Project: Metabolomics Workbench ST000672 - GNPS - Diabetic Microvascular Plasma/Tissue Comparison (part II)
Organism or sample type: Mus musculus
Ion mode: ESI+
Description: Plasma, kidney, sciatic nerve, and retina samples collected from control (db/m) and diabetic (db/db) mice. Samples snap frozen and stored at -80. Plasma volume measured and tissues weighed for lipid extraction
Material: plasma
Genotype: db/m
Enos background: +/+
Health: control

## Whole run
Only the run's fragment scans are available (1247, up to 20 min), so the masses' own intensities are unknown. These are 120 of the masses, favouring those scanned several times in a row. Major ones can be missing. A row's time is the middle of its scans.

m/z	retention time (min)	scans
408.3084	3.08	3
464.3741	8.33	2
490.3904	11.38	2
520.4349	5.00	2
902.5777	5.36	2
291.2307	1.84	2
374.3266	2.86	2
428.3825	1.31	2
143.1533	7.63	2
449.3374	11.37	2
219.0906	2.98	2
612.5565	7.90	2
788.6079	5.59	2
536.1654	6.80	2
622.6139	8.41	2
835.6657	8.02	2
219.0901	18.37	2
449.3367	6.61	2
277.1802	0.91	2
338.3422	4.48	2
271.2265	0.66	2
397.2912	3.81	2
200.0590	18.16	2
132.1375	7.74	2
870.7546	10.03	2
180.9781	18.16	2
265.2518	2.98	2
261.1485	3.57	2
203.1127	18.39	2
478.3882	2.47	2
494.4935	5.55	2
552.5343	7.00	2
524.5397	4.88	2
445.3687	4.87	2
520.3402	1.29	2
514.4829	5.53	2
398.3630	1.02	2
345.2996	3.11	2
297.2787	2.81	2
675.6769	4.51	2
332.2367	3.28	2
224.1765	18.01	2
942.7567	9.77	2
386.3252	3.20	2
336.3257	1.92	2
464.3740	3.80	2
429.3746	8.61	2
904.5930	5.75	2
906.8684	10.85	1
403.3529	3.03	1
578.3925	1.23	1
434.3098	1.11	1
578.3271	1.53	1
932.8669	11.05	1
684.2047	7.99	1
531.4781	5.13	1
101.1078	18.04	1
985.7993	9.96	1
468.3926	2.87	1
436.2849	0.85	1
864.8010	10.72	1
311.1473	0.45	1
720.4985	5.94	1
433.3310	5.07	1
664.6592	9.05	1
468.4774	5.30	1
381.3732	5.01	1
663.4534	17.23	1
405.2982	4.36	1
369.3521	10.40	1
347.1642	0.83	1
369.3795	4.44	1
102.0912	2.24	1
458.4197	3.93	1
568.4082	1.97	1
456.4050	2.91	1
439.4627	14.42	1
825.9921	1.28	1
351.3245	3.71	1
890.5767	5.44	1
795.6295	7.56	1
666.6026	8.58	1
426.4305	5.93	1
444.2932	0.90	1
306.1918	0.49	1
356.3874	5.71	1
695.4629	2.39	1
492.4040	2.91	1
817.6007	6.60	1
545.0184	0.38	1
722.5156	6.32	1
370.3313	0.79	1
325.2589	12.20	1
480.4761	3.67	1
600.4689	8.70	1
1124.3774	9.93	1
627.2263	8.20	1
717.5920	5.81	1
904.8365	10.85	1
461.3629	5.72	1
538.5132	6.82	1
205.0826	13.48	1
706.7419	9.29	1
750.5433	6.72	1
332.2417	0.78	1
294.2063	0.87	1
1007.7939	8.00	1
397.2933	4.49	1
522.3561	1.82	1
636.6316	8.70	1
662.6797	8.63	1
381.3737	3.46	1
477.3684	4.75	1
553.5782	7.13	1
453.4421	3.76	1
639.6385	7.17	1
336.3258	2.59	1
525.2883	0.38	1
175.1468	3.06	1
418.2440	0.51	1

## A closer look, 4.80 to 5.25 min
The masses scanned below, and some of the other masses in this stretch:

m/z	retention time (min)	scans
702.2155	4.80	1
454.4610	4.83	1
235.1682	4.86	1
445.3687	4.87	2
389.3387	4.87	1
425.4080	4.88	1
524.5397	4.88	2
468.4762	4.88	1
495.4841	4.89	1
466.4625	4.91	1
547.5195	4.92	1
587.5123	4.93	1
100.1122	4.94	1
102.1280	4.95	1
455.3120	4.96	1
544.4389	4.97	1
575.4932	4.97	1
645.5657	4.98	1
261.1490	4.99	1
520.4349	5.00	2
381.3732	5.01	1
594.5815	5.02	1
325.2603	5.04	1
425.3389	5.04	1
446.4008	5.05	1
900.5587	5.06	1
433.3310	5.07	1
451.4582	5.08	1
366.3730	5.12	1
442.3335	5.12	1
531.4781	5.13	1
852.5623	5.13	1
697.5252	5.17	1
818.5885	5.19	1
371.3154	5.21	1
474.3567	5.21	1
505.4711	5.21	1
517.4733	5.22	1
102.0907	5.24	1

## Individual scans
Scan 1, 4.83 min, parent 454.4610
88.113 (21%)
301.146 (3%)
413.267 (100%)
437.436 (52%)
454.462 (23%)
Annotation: Neutral losses: NH3 to 437.436. Best ion formula, uncertain: C29H60NO2+. Much of the strong signal is not assigned to this ion.

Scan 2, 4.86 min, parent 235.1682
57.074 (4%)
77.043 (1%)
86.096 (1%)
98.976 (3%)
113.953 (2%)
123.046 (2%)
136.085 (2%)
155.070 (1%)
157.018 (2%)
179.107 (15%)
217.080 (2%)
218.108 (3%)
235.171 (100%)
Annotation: Neutral losses: C4H8 to 179.107. [M+H]+ of C15H22O2; a weak lead is 3,5-Ditert-butyl-4-hydroxybenzaldehyde, CC(C)(C)c1cc(C=O)cc(C(C)(C)C)c1O or something close to it.

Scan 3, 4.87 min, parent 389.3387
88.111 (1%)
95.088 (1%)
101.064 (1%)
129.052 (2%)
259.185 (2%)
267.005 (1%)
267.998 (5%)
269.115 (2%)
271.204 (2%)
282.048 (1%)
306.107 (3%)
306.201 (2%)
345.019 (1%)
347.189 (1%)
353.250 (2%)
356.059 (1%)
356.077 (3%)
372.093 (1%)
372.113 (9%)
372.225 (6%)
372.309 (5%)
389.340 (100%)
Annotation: Composition C24H46NaO2+; not identified further. This ion alone may not settle the call.

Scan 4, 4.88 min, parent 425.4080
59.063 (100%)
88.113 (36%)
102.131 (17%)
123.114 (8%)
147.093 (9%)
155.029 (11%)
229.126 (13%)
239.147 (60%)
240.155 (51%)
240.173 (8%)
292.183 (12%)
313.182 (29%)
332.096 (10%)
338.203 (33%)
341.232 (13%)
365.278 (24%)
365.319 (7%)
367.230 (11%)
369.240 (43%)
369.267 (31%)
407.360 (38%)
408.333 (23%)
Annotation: Small ions: 88.113 C5H14N+.

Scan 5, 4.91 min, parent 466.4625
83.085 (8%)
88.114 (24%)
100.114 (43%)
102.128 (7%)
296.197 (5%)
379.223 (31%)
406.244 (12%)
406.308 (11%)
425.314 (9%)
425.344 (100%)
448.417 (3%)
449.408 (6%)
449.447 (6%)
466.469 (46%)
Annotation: Small ions: 102.128 C6H16N+, 83.085 C6H11+.

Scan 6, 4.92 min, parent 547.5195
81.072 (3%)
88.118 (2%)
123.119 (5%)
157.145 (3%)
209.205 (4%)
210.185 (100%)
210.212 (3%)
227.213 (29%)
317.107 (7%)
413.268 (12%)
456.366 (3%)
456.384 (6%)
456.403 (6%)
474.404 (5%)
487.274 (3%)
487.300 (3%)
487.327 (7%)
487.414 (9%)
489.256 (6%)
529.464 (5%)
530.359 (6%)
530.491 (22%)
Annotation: Formula candidates: C35H67N2O2+, score 0.59.

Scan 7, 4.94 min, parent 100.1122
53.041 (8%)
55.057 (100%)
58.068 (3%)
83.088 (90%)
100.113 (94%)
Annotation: Composition C6H14N+; not identified further.

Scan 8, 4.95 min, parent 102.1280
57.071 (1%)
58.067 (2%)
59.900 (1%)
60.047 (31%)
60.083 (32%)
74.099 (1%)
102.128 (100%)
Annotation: Best ion formula, uncertain: C6H16N+.

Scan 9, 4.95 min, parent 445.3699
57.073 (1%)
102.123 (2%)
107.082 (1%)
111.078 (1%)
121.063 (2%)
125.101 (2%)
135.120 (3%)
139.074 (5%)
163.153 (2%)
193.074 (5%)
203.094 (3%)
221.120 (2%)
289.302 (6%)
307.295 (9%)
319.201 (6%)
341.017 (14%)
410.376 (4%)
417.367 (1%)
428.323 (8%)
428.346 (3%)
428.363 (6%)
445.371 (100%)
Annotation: Best ion formula, uncertain: C29H49O3+. A better scan would help confirm this.

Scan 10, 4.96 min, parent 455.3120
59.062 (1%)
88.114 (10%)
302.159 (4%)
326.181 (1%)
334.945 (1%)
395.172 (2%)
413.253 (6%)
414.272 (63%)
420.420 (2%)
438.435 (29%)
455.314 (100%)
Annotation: Best ion formula, uncertain: C27H44NaO4+. This ion alone may not settle the call.

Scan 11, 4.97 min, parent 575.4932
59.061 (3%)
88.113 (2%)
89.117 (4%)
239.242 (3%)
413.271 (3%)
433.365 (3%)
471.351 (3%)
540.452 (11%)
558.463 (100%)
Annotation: Best ion formula, uncertain: C34H63N4O3+. (p = 0.51)

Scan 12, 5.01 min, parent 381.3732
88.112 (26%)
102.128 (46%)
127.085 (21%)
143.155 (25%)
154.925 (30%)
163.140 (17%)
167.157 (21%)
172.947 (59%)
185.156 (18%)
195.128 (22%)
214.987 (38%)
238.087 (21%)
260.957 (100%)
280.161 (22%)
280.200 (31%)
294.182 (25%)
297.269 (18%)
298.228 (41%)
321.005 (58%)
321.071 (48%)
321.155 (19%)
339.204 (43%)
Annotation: Small ions: 143.155 C8H19N2+, 102.128 C6H16N+, 88.112 C5H14N+.

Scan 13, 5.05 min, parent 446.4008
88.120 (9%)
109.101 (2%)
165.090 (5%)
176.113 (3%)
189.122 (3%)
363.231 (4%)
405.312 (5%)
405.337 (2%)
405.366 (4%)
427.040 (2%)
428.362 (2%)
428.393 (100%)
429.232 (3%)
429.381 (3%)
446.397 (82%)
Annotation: Neutral losses: H2O to 428.393. Best ion formula, uncertain: C29H52NO2+. (p = 0.76)

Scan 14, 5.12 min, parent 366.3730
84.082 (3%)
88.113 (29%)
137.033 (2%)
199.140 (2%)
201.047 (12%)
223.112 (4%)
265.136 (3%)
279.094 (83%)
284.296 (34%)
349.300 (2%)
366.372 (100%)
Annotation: Composition C24H48NO+; not identified further.

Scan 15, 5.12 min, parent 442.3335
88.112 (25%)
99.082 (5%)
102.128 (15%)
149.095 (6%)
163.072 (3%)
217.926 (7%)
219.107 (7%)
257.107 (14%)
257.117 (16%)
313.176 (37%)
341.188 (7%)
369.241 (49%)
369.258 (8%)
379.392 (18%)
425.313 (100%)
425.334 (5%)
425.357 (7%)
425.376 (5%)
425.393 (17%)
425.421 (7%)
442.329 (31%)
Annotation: Small ions: 102.128 C6H16N+, 88.112 C5H14N+.

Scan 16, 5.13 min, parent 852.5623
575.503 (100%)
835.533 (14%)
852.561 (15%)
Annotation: C43H83NO13P+; most likely C43H79O13P as [M+NH4]+. No structure assigned. (p = 0.97) Likely class: Glycerophospholipids.

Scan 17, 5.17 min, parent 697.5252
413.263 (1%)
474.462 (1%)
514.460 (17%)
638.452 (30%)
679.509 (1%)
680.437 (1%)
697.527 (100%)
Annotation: Neutral losses: C3H9N to 638.452. Probably SM 32:1;O2, C37H75N2O6P, as [M+Na]+. (p = 0.87)

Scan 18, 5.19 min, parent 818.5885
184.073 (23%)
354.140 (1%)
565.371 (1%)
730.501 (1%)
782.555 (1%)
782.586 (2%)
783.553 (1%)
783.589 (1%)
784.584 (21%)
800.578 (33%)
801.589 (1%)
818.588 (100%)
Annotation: Neutral losses: H2O to 800.578. Tentatively the lipid PC 36:2;O2 (C44H84NO10P, [M+H]+). (p = 0.55)

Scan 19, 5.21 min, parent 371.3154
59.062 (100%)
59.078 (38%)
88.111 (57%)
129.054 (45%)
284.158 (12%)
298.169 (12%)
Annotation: Reads as siloxane background ion. A better scan would help confirm this. (p = 0.92)

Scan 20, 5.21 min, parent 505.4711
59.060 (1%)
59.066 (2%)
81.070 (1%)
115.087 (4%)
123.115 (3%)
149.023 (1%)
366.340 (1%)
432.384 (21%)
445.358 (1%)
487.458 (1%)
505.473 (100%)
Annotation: Small ions: 115.087 C5H11N2O+, 81.070 C6H9+. Formula candidates: C32H61N2O2+, score 0.64. Top candidate: [M+H]+ of C32H60N2O2.

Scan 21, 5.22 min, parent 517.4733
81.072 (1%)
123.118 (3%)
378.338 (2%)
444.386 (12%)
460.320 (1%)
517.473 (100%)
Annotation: Small ions: 123.118 C9H15+. Formula candidates: C33H61N2O2+, score 0.75. Top candidate: [M+H]+ of C33H60N2O2.

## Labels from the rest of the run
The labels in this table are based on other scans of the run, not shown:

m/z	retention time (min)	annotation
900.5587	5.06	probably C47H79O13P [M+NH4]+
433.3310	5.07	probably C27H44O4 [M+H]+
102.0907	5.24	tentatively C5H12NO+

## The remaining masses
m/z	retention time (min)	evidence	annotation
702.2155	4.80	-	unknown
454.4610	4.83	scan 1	tentatively C29H60NO2+ (the spectrum may be mixed)
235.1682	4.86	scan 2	tentatively 3,5-Ditert-butyl-4-hydroxybenzaldehyde or an isomer, C15H22O2 [M+H]+, usually a lab contaminant
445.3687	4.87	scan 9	tentatively C29H49O3+
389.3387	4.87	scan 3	probably C24H46NaO2+
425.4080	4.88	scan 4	unknown
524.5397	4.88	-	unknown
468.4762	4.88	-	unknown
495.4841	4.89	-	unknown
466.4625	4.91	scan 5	unknown
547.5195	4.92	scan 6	unknown
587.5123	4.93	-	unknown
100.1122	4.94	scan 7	probably C6H14N+
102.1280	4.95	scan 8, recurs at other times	tentatively C6H16N+ (perhaps background, or a peak's tail)
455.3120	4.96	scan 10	tentatively C27H44NaO4+
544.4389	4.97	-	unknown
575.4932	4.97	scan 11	tentatively C34H63N4O3+
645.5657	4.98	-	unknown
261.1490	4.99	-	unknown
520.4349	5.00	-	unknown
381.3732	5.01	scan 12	unknown
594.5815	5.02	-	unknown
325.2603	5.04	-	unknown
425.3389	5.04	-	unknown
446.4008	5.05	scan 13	tentatively C29H52NO2+
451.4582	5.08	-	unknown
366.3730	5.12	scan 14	probably C24H48NO+
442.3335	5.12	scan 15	unknown
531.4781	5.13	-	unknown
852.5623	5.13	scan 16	probably C43H79O13P [M+NH4]+
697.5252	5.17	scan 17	likely SM 32:1;O2, C37H75N2O6P [M+Na]+
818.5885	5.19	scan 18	tentatively PC 36:2;O2, C44H84NO10P [M+H]+
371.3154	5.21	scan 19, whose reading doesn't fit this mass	unknown
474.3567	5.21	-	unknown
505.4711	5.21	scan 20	unknown
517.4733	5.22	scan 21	unknown